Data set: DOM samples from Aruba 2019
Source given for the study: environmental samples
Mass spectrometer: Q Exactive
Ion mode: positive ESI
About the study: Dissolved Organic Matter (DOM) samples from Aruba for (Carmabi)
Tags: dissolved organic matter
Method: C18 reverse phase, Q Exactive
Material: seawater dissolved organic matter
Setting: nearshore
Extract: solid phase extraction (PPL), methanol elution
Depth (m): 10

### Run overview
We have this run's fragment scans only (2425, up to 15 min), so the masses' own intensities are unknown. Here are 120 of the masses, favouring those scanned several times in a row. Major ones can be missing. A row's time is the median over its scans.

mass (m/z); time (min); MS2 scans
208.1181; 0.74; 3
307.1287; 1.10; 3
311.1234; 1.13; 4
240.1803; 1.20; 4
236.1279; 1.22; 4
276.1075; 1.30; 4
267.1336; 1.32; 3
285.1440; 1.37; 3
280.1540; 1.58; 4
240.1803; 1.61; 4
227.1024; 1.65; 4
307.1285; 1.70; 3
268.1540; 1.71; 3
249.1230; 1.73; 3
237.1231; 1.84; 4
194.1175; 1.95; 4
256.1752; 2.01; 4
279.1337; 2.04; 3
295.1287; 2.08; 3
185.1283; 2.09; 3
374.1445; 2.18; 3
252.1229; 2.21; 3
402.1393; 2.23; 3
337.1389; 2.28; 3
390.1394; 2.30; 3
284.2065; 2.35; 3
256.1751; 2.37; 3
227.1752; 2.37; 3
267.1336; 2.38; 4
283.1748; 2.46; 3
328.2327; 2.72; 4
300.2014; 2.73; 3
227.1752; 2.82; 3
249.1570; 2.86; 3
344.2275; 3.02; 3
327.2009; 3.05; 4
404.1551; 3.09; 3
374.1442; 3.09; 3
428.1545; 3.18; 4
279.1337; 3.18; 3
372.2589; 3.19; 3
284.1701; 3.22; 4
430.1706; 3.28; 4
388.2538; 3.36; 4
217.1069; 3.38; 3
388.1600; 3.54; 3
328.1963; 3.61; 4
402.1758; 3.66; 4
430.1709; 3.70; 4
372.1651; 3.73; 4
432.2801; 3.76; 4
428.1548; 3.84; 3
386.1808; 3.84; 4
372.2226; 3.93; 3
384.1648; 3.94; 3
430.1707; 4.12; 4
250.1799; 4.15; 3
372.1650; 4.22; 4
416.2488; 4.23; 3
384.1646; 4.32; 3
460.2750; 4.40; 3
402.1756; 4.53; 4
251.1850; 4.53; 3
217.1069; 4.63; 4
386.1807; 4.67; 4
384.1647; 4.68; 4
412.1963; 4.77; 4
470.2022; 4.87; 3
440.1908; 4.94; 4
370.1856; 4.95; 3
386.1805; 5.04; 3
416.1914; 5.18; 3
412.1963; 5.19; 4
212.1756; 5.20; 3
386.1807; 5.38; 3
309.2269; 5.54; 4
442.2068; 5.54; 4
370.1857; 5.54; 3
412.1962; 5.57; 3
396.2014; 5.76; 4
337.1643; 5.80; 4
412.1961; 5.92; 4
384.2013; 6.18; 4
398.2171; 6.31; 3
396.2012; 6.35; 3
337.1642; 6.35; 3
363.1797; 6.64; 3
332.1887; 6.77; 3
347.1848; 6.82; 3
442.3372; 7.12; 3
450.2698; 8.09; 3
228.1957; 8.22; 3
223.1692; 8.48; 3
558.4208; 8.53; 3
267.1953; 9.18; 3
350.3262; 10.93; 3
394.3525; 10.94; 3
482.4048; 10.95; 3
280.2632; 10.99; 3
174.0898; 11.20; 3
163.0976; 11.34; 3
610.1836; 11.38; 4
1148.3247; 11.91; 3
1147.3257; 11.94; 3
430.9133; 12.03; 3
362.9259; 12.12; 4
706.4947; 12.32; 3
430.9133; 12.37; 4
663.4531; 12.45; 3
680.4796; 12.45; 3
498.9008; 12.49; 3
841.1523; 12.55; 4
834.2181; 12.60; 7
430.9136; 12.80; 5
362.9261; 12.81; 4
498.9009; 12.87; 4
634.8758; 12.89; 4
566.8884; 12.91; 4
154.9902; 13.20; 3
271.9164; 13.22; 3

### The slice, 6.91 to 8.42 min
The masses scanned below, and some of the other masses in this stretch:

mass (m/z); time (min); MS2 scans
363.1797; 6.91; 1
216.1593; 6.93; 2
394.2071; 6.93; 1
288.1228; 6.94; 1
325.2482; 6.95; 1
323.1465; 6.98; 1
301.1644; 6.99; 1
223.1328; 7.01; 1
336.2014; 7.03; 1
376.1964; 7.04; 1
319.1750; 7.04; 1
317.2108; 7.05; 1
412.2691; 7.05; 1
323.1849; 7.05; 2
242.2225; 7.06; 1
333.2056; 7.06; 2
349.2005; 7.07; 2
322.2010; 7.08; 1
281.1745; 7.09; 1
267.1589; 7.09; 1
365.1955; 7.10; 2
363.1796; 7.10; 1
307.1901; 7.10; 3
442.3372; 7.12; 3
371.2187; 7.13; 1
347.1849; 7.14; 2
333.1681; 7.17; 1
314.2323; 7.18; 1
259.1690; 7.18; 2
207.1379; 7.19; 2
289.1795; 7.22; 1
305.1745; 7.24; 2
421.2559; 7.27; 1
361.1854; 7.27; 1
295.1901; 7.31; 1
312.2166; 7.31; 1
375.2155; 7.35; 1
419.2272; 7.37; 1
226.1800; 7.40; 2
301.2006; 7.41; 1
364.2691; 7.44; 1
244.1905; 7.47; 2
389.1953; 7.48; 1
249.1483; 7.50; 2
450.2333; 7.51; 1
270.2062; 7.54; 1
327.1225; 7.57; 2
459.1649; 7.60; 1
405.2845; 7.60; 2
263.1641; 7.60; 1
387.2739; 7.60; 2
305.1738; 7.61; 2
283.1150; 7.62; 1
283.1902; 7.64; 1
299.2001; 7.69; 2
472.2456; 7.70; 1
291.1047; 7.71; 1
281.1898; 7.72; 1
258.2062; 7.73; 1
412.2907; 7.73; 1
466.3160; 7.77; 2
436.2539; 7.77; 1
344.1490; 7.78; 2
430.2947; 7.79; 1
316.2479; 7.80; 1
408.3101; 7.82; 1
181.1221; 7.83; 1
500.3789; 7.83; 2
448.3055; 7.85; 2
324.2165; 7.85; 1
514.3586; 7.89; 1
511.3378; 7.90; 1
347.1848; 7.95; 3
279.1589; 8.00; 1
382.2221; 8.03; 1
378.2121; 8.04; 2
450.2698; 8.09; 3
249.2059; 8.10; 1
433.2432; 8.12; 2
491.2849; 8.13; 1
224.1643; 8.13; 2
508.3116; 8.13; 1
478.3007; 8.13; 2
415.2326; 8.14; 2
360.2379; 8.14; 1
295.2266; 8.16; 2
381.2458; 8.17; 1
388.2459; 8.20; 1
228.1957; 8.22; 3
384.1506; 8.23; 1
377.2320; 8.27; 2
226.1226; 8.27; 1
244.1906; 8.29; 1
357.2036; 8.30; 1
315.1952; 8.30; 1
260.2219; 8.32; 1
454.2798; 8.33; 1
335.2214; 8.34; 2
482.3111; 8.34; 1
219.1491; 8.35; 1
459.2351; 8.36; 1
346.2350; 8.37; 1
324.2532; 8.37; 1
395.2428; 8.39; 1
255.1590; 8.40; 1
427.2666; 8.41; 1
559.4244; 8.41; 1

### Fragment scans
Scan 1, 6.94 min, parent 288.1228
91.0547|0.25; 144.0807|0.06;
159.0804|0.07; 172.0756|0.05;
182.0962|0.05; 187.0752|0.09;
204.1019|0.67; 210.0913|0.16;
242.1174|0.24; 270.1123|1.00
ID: Ion C16H18NO4+, likely [M+H]+ of C16H17NO4; structure open.
Fragment ions:
  270.1123: C16H16NO3+ loss of H2O
  242.1174: C15H16NO2+ loss of CH2O2
  210.0913: C14H12NO+ loss of C2H6O3
  204.1019: C12H14NO2+ loss of C4H4O2
  187.0752: C12H11O2+
  182.0962: C13H12N+
  172.0756: C11H10NO+
  159.0804: C11H11O+
  144.0807: C10H10N+
  91.0547: C7H7+

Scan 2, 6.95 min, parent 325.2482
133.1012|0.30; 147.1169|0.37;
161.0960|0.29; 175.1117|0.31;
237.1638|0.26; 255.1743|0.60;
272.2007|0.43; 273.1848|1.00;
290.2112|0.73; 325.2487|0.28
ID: Ion C18H33N2O3+, likely [M+H]+ of C18H32N2O3; structure open. This scan alone may not settle the call.
Fragment ions:
  325.2487: C18H33N2O3+ (precursor)
  290.2112: C18H28NO2+ loss of H2O + NH3
  272.2007: C18H26NO+ loss of 2 H2O + NH3
  175.1117: C12H15O+
  161.0960: C11H13O+
  147.1169: C11H15+
  133.1012: C10H13+

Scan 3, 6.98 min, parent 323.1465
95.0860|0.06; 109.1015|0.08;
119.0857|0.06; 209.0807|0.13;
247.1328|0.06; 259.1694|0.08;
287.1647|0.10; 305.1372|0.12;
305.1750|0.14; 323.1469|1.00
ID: The ion is C15H24NaO6+. This ion alone may not settle the call.
Fragment ions:
  323.1469: C15H24NaO6+ (precursor)
  305.1372: C15H22NaO5+ loss of H2O
  247.1328: C15H19O3+
  209.0807: C11H13O4+
  119.0857: C9H11+
  109.1015: C8H13+
  95.0860: C7H11+

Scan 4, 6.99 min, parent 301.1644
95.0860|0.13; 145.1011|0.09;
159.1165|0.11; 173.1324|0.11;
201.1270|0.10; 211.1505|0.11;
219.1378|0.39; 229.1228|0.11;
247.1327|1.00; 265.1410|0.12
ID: Ion C15H25O6+, likely [M+H]+ of C15H24O6; structure open.
Fragment ions:
  247.1327: C15H19O3+ loss of 3 H2O
  229.1228: C15H17O2+
  219.1378: C14H19O2+
  201.1270: C14H17O+
  173.1324: C13H17+
  159.1165: C12H15+
  145.1011: C11H13+
  95.0860: C7H11+

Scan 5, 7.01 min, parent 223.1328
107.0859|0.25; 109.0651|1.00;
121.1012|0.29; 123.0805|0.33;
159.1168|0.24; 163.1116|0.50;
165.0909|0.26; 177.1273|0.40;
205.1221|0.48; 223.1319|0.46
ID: The ion is C13H19O3+.
Fragment ions:
  223.1319: C13H19O3+ (precursor)
  205.1221: C13H17O2+ loss of H2O
  177.1273: C12H17O+ loss of CH2O2
  165.0909: C10H13O2+ loss of C3H6O
  163.1116: C11H15O+ loss of C2H4O2
  159.1168: C12H15+ loss of CH2O2 + H2O
  123.0805: C8H11O+
  121.1012: C9H13+
  109.0651: C7H9O+
  107.0859: C8H11+

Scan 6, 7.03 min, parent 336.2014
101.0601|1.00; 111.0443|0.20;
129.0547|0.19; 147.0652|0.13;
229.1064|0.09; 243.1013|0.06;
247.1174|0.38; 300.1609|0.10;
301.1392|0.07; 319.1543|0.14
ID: Ion C15H30NO7+, likely [M+NH4]+ of C15H26O7; structure open.
Fragment ions:
  247.1174: C11H19O6+ loss of C4H11NO
  147.0652: C6H11O4+
  129.0547: C6H9O3+
  111.0443: C6H7O2+
  101.0601: C5H9O2+
Chance of each structure for C15H26O7 [M+NH4]+:
  5-[6-(4-hydroxybutoxy)-6-oxohexanoyl]oxypentanoic acid, O=C(O)CCCCOC(=O)CCCCC(=O)OCCCCO: 0.20
  none of these: 0.80

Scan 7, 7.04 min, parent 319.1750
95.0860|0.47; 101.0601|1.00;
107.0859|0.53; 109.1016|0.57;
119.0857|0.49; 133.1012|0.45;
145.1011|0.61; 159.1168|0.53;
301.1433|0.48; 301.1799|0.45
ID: Best ion formula, uncertain: C15H27O7+.
Fragment ions:
  159.1168: C12H15+
  145.1011: C11H13+
  133.1012: C10H13+
  119.0857: C9H11+
  109.1016: C8H13+
  107.0859: C8H11+
  101.0601: C5H9O2+
  95.0860: C7H11+

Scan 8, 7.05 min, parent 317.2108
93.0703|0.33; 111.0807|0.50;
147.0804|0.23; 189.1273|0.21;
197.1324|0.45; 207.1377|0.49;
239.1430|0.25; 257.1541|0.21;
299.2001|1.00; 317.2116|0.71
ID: The ion is C20H29O3+.
Fragment ions:
  317.2116: C20H29O3+ (precursor)
  299.2001: C20H27O2+ loss of H2O
  257.1541: C17H21O2+ loss of C3H8O
  239.1430: C17H19O+
  207.1377: C13H19O2+
  197.1324: C15H17+
  189.1273: C13H17O+
  147.0804: C10H11O+
  111.0807: C7H11O+
  93.0703: C7H9+

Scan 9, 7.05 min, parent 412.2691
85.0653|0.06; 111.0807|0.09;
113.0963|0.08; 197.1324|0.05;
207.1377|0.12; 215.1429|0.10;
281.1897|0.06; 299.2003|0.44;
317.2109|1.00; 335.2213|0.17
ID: Ion C22H38NO6+, likely [M+NH4]+ of C22H34O6; structure open.
Fragment ions:
  335.2213: C20H31O4+ loss of C2H7NO2
  317.2109: C20H29O3+
  299.2003: C20H27O2+
  281.1897: C20H25O+
  215.1429: C15H19O+
  207.1377: C13H19O2+
  197.1324: C15H17+
  113.0963: C7H13O+
  111.0807: C7H11O+
  85.0653: C5H9O+

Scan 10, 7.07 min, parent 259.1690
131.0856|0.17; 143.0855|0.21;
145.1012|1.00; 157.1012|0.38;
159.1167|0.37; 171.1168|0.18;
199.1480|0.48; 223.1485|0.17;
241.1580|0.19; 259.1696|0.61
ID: The ion is C17H23O2+.
Fragment ions:
  259.1696: C17H23O2+ (precursor)
  241.1580: C17H21O+ loss of H2O
  223.1485: C17H19+ loss of 2 H2O
  199.1480: C15H19+ loss of C2H4O2
  171.1168: C13H15+ loss of C4H8O2
  159.1167: C12H15+
  157.1012: C12H13+
  145.1012: C11H13+
  143.0855: C11H11+
  131.0856: C10H11+

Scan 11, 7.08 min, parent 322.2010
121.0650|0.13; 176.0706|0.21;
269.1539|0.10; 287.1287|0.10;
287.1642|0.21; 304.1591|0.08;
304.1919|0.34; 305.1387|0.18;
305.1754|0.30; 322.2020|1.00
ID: The ion is C18H28NO4+.
Fragment ions:
  322.2020: C18H28NO4+ (precursor)
  305.1754: C18H25O4+ loss of NH3
  304.1919: C18H26NO3+ loss of H2O
  287.1642: C18H23O3+ loss of H2O + NH3
  269.1539: C18H21O2+ loss of 2 H2O + NH3
  176.0706: C10H10NO2+
  121.0650: C8H9O+

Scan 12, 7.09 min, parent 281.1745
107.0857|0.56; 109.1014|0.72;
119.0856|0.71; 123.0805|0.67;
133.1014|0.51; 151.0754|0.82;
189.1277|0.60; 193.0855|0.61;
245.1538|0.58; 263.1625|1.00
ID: The ion is C16H25O4+.
Fragment ions:
  245.1538: C16H21O2+ loss of 2 H2O
  193.0855: C11H13O3+ loss of C5H12O
  189.1277: C13H17O+ loss of C3H8O3
  151.0754: C9H11O2+
  133.1014: C10H13+
  123.0805: C8H11O+
  119.0856: C9H11+
  109.1014: C8H13+
  107.0857: C8H11+

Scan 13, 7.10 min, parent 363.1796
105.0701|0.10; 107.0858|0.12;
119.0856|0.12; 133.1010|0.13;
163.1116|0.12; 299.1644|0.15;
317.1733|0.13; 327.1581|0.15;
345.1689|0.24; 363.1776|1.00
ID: Mass differences fit H2O to 345.1689, 2 H2O to 327.1581, CH2O2 + H2O to 299.1644. By mass alone: 163.1116 C11H15O+, 133.1010 C10H13+, 119.0856 C9H11+, 107.0858 C8H11+, 105.0701 C8H9+.

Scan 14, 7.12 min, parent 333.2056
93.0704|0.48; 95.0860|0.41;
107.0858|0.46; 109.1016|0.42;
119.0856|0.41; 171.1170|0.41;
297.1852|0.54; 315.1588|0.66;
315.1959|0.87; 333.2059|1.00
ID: Ion C20H29O4+, likely [M+H]+ of C20H28O4; structure open.
Fragment ions:
  333.2059: C20H29O4+ (precursor)
  315.1959: C20H27O3+ loss of H2O
  297.1852: C20H25O2+ loss of 2 H2O
  171.1170: C13H15+
  119.0856: C9H11+
  109.1016: C8H13+
  107.0858: C8H11+
  95.0860: C7H11+
  93.0704: C7H9+

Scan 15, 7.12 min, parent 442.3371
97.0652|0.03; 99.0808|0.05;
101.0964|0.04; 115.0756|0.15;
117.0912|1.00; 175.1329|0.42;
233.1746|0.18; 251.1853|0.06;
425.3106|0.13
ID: [M+NH4]+ of C21H44O8, probably PPG (7), CC(O)COC(C)COC(C)COC(C)COC(C)COC(C)COC(C)CO. Likely class: Organooxygen compounds.
Fragment ions:
  425.3106: C21H45O8+ loss of NH3
  251.1853: C12H27O5+
  233.1746: C12H25O4+
  175.1329: C9H19O3+
  117.0912: C6H13O2+
  115.0756: C6H11O2+
  101.0964: C6H13O+
  99.0808: C6H11O+
Chance of each structure for C21H44O8 [M+NH4]+:
  PPG (7), CC(O)COC(C)COC(C)COC(C)COC(C)COC(C)COC(C)CO: 0.76
  CC(O)COCC(C)OCC(C)OCC(C)OCC(C)OCC(C)OCC(C)O: 0.04
  none of these: 0.20

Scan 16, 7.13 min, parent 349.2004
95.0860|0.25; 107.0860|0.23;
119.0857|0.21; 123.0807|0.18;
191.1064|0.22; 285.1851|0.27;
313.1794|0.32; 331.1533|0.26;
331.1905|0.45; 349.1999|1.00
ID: The ion is C20H29O5+.
Fragment ions:
  349.1999: C20H29O5+ (precursor)
  331.1905: C20H27O4+ loss of H2O
  313.1794: C20H25O3+ loss of 2 H2O
  285.1851: C19H25O2+ loss of CH2O2 + H2O
  191.1064: C12H15O2+
  123.0807: C8H11O+
  119.0857: C9H11+
  107.0860: C8H11+
  95.0860: C7H11+

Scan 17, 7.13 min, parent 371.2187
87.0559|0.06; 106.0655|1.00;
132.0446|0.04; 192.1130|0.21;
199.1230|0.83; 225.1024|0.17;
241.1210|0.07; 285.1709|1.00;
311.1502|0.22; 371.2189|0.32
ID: [M+H]+ of C19H26N6O2; best candidate, uncertain: CN(C)NC(=O)Nc1ccc(Cc2ccc(NC(=O)NN(C)C)cc2)cc1.
Fragment ions:
  371.2189: C19H27N6O2+ (precursor)
  311.1502: C17H19N4O2+ loss of C2H8N2
  285.1709: C16H21N4O+ loss of C3H6N2O
  225.1024: C14H13N2O+
  199.1230: C13H15N2+
  192.1130: C10H14N3O+
  132.0446: C8H6NO+
  106.0655: C7H8N+
  87.0559: C3H7N2O+
Chance of each structure for C19H26N6O2 [M+H]+:
  CN(C)NC(=O)Nc1ccc(Cc2ccc(NC(=O)NN(C)C)cc2)cc1: 0.53
  CN(C)NC(=O)Nc1ccccc1Cc1ccccc1NC(=O)NN(C)C: 0.05
  none of these: 0.42

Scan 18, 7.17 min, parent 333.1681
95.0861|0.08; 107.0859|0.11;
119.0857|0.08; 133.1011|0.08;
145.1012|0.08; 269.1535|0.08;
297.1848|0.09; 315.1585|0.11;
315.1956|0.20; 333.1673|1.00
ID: Mass differences fit H2O to 315.1585, CH2O2 + H2O to 269.1535. By mass alone: 145.1012 C11H13+, 133.1011 C10H13+, 119.0857 C9H11+, 107.0859 C8H11+, 95.0861 C7H11+.

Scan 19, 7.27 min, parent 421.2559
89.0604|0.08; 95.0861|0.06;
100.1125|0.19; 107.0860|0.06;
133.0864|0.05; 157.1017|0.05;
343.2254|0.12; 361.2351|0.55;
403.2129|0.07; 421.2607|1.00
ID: Mass differences fit C2H4O2 to 361.2351. By mass alone: 157.1017 C12H13+, 133.0864 C6H13O3+, 107.0860 C8H11+, 100.1125 C6H14N+, 95.0861 C7H11+.

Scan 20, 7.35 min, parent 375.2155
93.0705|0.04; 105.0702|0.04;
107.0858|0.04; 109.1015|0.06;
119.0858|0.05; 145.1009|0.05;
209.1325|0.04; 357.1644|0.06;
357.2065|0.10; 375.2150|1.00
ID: Best ion formula, uncertain: C22H31O5+.
Fragment ions:
  375.2150: C22H31O5+ (precursor)
  357.2065: C22H29O4+ loss of H2O
  209.1325: C16H17+
  145.1009: C11H13+
  119.0858: C9H11+
  109.1015: C8H13+
  107.0858: C8H11+
  105.0702: C8H9+
  93.0705: C7H9+

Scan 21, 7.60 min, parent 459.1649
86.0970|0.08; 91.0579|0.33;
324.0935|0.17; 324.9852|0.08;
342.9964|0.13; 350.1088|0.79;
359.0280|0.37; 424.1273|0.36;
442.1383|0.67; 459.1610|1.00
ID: Mass differences fit NH3 to 442.1383. By mass alone: 86.0970 C5H12N+.

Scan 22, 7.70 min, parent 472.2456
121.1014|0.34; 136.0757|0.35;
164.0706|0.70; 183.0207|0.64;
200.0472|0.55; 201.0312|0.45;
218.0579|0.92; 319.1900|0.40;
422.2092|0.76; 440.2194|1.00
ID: Mass differences fit CH4O to 440.2194. Ranked ion formulas (unconfirmed): C23H39NO7P+, score 0.73. If right, neutral C23H38NO7P, [M+H]+. If C23H39NO7P+: assigned product ions: 440.2194 C22H35NO6P+, 422.2092 C22H33NO5P+, 319.1900 C19H27O4+, 218.0579 C8H13NO4P+, 201.0312 C8H10O4P+, 200.0472 C8H11NO3P+, 183.0207 C8H8O3P+, 164.0706 C9H10NO2+, 136.0757 C8H10NO+, 121.1014 C9H13+.

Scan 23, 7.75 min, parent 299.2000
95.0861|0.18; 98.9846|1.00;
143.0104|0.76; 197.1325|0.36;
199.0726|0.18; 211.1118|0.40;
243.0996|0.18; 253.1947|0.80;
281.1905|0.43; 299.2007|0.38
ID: The ion is C20H27O2+.
Fragment ions:
  299.2007: C20H27O2+ (precursor)
  281.1905: C20H25O+ loss of H2O
  253.1947: C19H25+ loss of CH2O2
  211.1118: C15H15O+ loss of C5H12O
  197.1325: C15H17+
  95.0861: C7H11+

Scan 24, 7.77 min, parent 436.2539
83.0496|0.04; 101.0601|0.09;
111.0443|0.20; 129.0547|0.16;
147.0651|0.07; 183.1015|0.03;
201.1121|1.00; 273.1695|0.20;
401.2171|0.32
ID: The ion is C20H38NO9+. Likely class: Hydroxy acids and derivatives.
Fragment ions:
  401.2171: C20H33O8+ loss of H2O + NH3
  273.1695: C14H25O5+
  201.1121: C10H17O4+
  147.0651: C6H11O4+
  129.0547: C6H9O3+
  111.0443: C6H7O2+
  101.0601: C5H9O2+

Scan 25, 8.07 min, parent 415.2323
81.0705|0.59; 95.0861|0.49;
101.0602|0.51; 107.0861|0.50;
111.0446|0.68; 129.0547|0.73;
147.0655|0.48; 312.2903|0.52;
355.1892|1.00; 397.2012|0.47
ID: Ion C21H35O8+, likely [M+H]+ of C21H34O8; structure open.
Fragment ions:
  147.0655: C6H11O4+
  129.0547: C6H9O3+
  111.0446: C6H7O2+
  107.0861: C8H11+
  101.0602: C5H9O2+
  95.0861: C7H11+
  81.0705: C6H9+

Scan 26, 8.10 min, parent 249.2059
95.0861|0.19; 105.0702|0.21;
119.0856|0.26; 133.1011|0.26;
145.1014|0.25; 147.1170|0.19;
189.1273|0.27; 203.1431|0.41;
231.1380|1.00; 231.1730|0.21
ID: Ion C13H29O4+, likely [M+H]+ of C13H28O4; structure open.

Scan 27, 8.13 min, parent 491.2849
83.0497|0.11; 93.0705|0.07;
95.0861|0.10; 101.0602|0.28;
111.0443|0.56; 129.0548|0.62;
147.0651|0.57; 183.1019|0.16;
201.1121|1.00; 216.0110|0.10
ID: [M+H]+ of C24H42O10; best candidate, uncertain: O=C(CCCCC(=O)OCCCCOC(=O)CCCCC(=O)OCCCCO)OCCCCO.
Fragment ions:
  201.1121: C10H17O4+
  183.1019: C10H15O3+
  147.0651: C6H11O4+
  129.0548: C6H9O3+
  111.0443: C6H7O2+
  101.0602: C5H9O2+
  95.0861: C7H11+
  93.0705: C7H9+
  83.0497: C5H7O+
Chance of each structure for C24H42O10 [M+H]+:
  O=C(CCCCC(=O)OCCCCOC(=O)CCCCC(=O)OCCCCO)OCCCCO: 0.70
  none of these: 0.30

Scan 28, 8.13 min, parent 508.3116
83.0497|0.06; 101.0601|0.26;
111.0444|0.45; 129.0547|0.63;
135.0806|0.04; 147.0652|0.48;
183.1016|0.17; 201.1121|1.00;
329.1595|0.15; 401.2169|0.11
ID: Appears at about the same time as scan 27, and together they fit one molecule, C24H42O10, as [M+H]+ there and [M+NH4]+ here. [M+NH4]+ of C24H42O10, probably O=C(CCCCC(=O)OCCCCOC(=O)CCCCC(=O)OCCCCO)OCCCCO.
Fragment ions:
  201.1121: C10H17O4+ from *C(=O)CCCCC(=O)OCCCCO
  183.1016: C10H15O3+
  147.0652: C6H11O4+
  129.0547: C6H9O3+
  111.0444: C6H7O2+
  101.0601: C5H9O2+
  83.0497: C5H7O+
Chance of each structure for C24H42O10 [M+NH4]+:
  O=C(CCCCC(=O)OCCCCOC(=O)CCCCC(=O)OCCCCO)OCCCCO: 0.78
  none of these: 0.22

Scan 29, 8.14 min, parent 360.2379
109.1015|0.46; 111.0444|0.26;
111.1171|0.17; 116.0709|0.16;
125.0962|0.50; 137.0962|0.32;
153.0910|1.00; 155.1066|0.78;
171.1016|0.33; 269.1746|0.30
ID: The ion is C18H34NO6+.
Fragment ions:
  269.1746: C15H25O4+ loss of C3H9NO2
  171.1016: C9H15O3+
  155.1066: C9H15O2+
  153.0910: C9H13O2+
  137.0962: C9H13O+
  125.0962: C8H13O+
  111.1171: C8H15+
  111.0444: C6H7O2+
  109.1015: C8H13+

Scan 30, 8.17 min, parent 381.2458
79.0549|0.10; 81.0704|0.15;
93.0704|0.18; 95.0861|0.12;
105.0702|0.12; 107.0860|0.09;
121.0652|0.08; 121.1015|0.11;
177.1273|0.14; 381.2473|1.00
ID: The ion is best explained as C22H37O3S+.
Fragment ions:
  381.2473: C22H37O3S+ (precursor)
  177.1273: C12H17O+
  121.1015: C9H13+
  121.0652: C8H9O+
  107.0860: C8H11+
  105.0702: C8H9+
  95.0861: C7H11+
  93.0704: C7H9+
  81.0704: C6H9+
  79.0549: C6H7+

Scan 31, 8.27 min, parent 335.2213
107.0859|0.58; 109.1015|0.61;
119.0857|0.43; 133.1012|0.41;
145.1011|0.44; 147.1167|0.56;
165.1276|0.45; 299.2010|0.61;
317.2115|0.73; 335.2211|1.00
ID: The ion is C20H31O4+.
Fragment ions:
  335.2211: C20H31O4+ (precursor)
  317.2115: C20H29O3+ loss of H2O
  299.2010: C20H27O2+ loss of 2 H2O
  165.1276: C11H17O+
  147.1167: C11H15+
  145.1011: C11H13+
  133.1012: C10H13+
  119.0857: C9H11+
  109.1015: C8H13+
  107.0859: C8H11+

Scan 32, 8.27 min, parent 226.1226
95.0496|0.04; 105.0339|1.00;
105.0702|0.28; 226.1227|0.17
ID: Putatively N-phenethylbenzamide (C15H15NO, [M+H]+): C(CNC(=O)c1ccccc1)c1ccccc1.
Fragment ions:
  226.1227: C15H16NO+ (precursor)
  105.0702: C8H9+ from *CCc1ccccc1
  105.0339: C7H5O+ benzoyl
  95.0496: C6H7O+

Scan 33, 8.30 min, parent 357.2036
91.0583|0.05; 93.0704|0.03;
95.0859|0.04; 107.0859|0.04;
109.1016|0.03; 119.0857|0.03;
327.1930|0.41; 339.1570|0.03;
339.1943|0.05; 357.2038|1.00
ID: Ion C20H30NaO4+, likely [M+Na]+ of C20H30O4; structure open.
Fragment ions:
  357.2038: C20H30NaO4+ (precursor)
  339.1943: C20H28NaO3+ loss of H2O
  327.1930: C19H28NaO3+ loss of CH2O
  119.0857: C9H11+
  109.1016: C8H13+
  107.0859: C8H11+
  95.0859: C7H11+
  93.0704: C7H9+

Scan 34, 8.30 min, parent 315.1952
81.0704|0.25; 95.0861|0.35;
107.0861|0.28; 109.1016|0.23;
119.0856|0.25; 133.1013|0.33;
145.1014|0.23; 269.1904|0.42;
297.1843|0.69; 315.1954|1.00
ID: The ion is C20H27O3+.
Fragment ions:
  315.1954: C20H27O3+ (precursor)
  297.1843: C20H25O2+ loss of H2O
  269.1904: C19H25O+ loss of CH2O2
  145.1014: C11H13+
  133.1013: C10H13+
  119.0856: C9H11+
  109.1016: C8H13+
  107.0861: C8H11+
  95.0861: C7H11+
  81.0704: C6H9+

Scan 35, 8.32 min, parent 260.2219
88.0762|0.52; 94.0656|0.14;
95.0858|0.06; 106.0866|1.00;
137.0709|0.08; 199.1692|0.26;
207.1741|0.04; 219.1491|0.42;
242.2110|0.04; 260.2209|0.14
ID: Ion C14H30NO3+, likely [M+H]+ of C14H29NO3; structure open. Likely class: Fatty Acyls.
Fragment ions:
  260.2209: C14H30NO3+ (precursor)
  242.2110: C14H28NO2+ loss of H2O
  207.1741: C14H23O+ loss of 2 H2O + NH3
  199.1692: C12H23O2+ loss of C2H7NO
  106.0866: C4H12NO2+
  95.0858: C7H11+
  94.0656: C6H8N+
  88.0762: C4H10NO+
Chance of each structure for C14H29NO3 [M+H]+:
  N,N-bis(2-hydroxyethyl)decanamide, CCCCCCCCCC(=O)N(CCO)CCO: 0.43
  none of these: 0.57

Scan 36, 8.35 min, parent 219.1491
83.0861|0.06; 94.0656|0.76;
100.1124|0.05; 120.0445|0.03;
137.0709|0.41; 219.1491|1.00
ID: The ion is C13H19N2O+. Likely class: Benzene and substituted derivatives.
Fragment ions:
  219.1491: C13H19N2O+ (precursor)
  137.0709: C7H9N2O+ loss of C6H10
  100.1124: C6H14N+
  94.0656: C6H8N+
  83.0861: C6H11+

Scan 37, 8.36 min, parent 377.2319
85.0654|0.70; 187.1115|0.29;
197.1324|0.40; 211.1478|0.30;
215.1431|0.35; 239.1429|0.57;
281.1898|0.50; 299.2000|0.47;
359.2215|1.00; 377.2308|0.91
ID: Ion C22H33O5+, likely [M+H]+ of C22H32O5; structure open.
Fragment ions:
  377.2308: C22H33O5+ (precursor)
  359.2215: C22H31O4+ loss of H2O
  299.2000: C20H27O2+ loss of C2H6O3
  281.1898: C20H25O+
  215.1431: C15H19O+
  211.1478: C16H19+
  197.1324: C15H17+
  187.1115: C13H15O+
  85.0654: C5H9O+

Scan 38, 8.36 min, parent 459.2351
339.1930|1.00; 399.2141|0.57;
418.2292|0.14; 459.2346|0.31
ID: Ion C24H36NaO7+, likely [M+Na]+ of C24H36O7; structure open.
Fragment ions:
  459.2346: C24H36NaO7+ (precursor)
  399.2141: C22H32NaO5+ loss of C2H4O2
  339.1930: C20H28NaO3+
Chance of each structure for C24H36O7 [M+Na]+:
  C=C1CC2OC3C4C(CC(C)C(OC(C)=O)C24)C(C)COC3(C)C(OC(C)=O)CC1O: 0.08
  CC(=O)OC1(C)CCC(=O)C(C)=CC2OC1C1C(C(C)C)C(O)CC(C)(OC(C)=O)C21 (in silico): 0.03
  hirsutalin K, C=C1CC2(O)OC(C3C(C(C)C)CCC(C)(OC(C)=O)C32)C(C)(OC(C)=O)CCC1=O: 0.03
  none of these: 0.86

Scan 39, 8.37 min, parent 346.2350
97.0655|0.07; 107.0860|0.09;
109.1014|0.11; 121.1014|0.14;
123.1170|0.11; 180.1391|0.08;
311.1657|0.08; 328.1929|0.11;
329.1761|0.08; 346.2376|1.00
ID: Ion C19H33NNaO3+, likely [M+Na]+ of C19H33NO3; structure open. This ion alone may not settle the call.
Fragment ions:
  346.2376: C19H33NNaO3+ (precursor)
  180.1391: C11H18NO+
  123.1170: C9H15+
  121.1014: C9H13+
  109.1014: C8H13+
  107.0860: C8H11+
  97.0655: C6H9O+

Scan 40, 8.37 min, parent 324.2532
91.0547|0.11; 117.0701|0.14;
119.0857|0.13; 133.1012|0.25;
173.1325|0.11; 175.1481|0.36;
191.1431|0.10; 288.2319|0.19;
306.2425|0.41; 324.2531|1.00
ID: Comes out with scan 39, and together they fit one molecule, C19H33NO3, as [M+Na]+ there and [M+H]+ here. The ion is then C19H34NO3+.
Fragment ions:
  324.2531: C19H34NO3+ (precursor)
  306.2425: C19H32NO2+ loss of H2O
  288.2319: C19H30NO+ loss of 2 H2O
  191.1431: C13H19O+
  175.1481: C13H19+
  173.1325: C13H17+
  133.1012: C10H13+
  119.0857: C9H11+
  117.0701: C9H9+
  91.0547: C7H7+

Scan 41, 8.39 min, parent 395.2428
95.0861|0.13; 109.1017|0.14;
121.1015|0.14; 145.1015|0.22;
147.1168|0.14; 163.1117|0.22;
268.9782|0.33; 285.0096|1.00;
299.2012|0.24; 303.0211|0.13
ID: Ion C22H35O6+, likely [M+H]+ of C22H34O6; structure open.
Fragment ions:
  299.2012: C20H27O2+
  163.1117: C11H15O+
  147.1168: C11H15+
  145.1015: C11H13+
  121.1015: C9H13+
  109.1017: C8H13+
  95.0861: C7H11+

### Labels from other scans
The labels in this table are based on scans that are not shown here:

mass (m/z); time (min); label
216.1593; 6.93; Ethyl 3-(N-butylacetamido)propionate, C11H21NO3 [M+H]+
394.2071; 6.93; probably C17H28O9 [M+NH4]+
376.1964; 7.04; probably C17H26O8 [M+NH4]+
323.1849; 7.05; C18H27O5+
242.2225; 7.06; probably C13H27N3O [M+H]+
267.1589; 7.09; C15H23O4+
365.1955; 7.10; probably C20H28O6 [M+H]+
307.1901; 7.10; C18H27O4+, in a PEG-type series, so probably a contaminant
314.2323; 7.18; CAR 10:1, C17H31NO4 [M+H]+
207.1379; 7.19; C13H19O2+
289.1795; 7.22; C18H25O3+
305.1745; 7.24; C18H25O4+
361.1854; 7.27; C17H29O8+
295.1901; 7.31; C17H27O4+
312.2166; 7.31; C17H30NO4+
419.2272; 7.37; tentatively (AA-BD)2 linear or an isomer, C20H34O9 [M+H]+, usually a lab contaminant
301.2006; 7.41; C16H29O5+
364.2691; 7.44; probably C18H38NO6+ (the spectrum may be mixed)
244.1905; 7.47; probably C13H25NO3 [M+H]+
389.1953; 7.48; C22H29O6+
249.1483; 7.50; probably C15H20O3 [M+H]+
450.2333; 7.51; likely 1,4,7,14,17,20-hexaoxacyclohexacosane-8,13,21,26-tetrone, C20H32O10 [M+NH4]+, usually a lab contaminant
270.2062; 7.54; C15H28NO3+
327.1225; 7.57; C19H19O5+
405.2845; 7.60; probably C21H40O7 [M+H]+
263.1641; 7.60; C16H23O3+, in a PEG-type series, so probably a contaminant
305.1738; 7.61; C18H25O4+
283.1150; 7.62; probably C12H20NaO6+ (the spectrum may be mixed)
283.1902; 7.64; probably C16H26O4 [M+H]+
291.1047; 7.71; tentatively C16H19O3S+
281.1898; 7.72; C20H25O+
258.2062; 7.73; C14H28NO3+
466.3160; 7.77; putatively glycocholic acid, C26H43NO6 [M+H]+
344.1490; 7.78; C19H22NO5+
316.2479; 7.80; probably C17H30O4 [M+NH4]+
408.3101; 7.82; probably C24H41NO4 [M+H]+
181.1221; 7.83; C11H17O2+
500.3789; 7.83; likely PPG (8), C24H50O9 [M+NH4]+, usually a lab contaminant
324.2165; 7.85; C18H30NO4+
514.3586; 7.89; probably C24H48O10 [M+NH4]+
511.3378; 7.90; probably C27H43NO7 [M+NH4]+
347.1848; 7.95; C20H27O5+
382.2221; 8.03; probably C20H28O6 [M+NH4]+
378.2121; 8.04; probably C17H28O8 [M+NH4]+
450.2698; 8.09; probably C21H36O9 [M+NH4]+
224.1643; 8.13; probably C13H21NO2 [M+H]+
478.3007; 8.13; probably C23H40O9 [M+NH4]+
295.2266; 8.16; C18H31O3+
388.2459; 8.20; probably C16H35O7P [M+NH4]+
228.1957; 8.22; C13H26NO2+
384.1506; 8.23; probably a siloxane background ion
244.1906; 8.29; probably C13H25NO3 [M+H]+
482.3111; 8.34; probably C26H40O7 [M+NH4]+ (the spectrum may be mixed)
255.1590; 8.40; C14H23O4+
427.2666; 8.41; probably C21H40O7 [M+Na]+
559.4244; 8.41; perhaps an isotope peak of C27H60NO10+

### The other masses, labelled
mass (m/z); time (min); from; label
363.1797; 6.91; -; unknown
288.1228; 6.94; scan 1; probably C16H17NO4 [M+H]+
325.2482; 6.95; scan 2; probably C18H32N2O3 [M+H]+
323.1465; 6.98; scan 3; probably C15H24NaO6+
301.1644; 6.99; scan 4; probably C15H24O6 [M+H]+
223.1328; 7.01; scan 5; C13H19O3+
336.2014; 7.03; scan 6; probably C15H26O7 [M+NH4]+
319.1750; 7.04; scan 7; tentatively C15H27O7+
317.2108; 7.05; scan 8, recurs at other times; C20H29O3+ (perhaps background, or a peak's tail)
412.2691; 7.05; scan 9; probably C22H34O6 [M+NH4]+
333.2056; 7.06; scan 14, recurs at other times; probably C20H28O4 [M+H]+ (perhaps background, or a peak's tail)
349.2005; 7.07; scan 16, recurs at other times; C20H29O5+ (perhaps background, or a peak's tail)
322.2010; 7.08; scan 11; C18H28NO4+
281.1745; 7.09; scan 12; C16H25O4+
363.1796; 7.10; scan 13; unknown
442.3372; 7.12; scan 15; likely PPG (7), C21H44O8 [M+NH4]+, usually a lab contaminant
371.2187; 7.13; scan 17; tentatively CN(C)NC(=O)Nc1ccc(Cc2ccc(NC(=O)NN(C)C)cc2)cc1, C19H26N6O2 [M+H]+
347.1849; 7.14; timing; probably [M+H-H2O]+ of the molecule that gives 365.1955 (C20H28O6)
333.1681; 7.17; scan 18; unknown
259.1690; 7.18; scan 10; C17H23O2+
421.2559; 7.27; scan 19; unknown
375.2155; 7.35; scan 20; tentatively C22H31O5+
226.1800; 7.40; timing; probably [M+H-H2O]+ of the molecule that gives 244.1905 (C13H25NO3)
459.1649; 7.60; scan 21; unknown
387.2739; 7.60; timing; probably [M+H-H2O]+ of the molecule that gives 405.2845 (C21H40O7)
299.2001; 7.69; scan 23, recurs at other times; C20H27O2+ (perhaps background, or a peak's tail)
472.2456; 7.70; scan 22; unknown
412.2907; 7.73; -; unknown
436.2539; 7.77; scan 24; C20H38NO9+
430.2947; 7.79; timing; probably [M+H-2H2O]+ of the molecule that gives 466.3160 (putatively glycocholic acid)
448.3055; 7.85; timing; probably [M+H-H2O]+ of the molecule that gives 466.3160 (putatively glycocholic acid)
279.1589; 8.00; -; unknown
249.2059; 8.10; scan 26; probably C13H28O4 [M+H]+
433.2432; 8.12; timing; probably [M+H]+ of the molecule that gives 450.2698 (C21H36O9)
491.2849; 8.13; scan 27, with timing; probably [M+H]+ of the molecule that gives 508.3116 (C24H42O10), usually a lab contaminant
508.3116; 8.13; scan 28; likely O=C(CCCCC(=O)OCCCCOC(=O)CCCCC(=O)OCCCCO)OCCCCO, C24H42O10 [M+NH4]+, usually a lab contaminant
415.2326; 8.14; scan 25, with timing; probably [M+H-H2O]+ of the molecule that gives 450.2698 (C21H36O9)
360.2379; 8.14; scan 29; C18H34NO6+
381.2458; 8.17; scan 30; C22H37O3S+
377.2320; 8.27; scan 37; probably C22H32O5 [M+H]+
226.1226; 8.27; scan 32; putatively N-phenethylbenzamide, C15H15NO [M+H]+
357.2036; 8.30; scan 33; probably C20H30O4 [M+Na]+
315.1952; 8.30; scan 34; C20H27O3+
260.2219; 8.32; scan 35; probably C14H29NO3 [M+H]+
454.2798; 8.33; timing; probably [M+NH4]+ of the molecule that gives 459.2351 (C24H36O7)
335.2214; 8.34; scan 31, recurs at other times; C20H31O4+ (perhaps background, or a peak's tail)
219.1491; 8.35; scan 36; C13H19N2O+
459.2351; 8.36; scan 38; probably C24H36O7 [M+Na]+
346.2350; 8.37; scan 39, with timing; probably [M+Na]+ of the molecule that gives 324.2532 (C19H33NO3)
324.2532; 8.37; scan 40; probably C19H33NO3 [M+H]+
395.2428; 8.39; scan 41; probably C22H34O6 [M+H]+

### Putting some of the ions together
- At 7.10 min, 2 masses probably come from one molecule, C20H28O6: 365.1955 [M+H]+ and 347.1849 [M+H-H2O]+.
- At 7.47 min, 2 masses probably come from one molecule, C13H25NO3: 244.1905 [M+H]+ and 226.1800 [M+H-H2O]+.
- At 7.60 min, 2 masses probably come from one molecule, C21H40O7: 405.2845 [M+H]+ and 387.2739 [M+H-H2O]+.
- At 7.77 min, 3 masses probably come from one molecule, putatively glycocholic acid (C26H43NO6): 466.3160 [M+H]+, 448.3055 [M+H-H2O]+ and 430.2947 [M+H-2H2O]+.
- At 8.09 min, 3 masses probably come from one molecule, C21H36O9: 450.2698 [M+NH4]+, 433.2432 [M+H]+ and 415.2326 [M+H-H2O]+.
- At 8.13 min, 2 masses probably come from one molecule, likely O=C(CCCCC(=O)OCCCCOC(=O)CCCCC(=O)OCCCCO)OCCCCO (C24H42O10), usually a lab contaminant: 508.3116 [M+NH4]+ and 491.2849 [M+H]+.
- At 8.36 min, 2 masses probably come from one molecule, C24H36O7: 459.2351 [M+Na]+ and 454.2798 [M+NH4]+.
- At 8.37 min, 2 masses probably come from one molecule, C19H33NO3: 324.2532 [M+H]+ and 346.2350 [M+Na]+.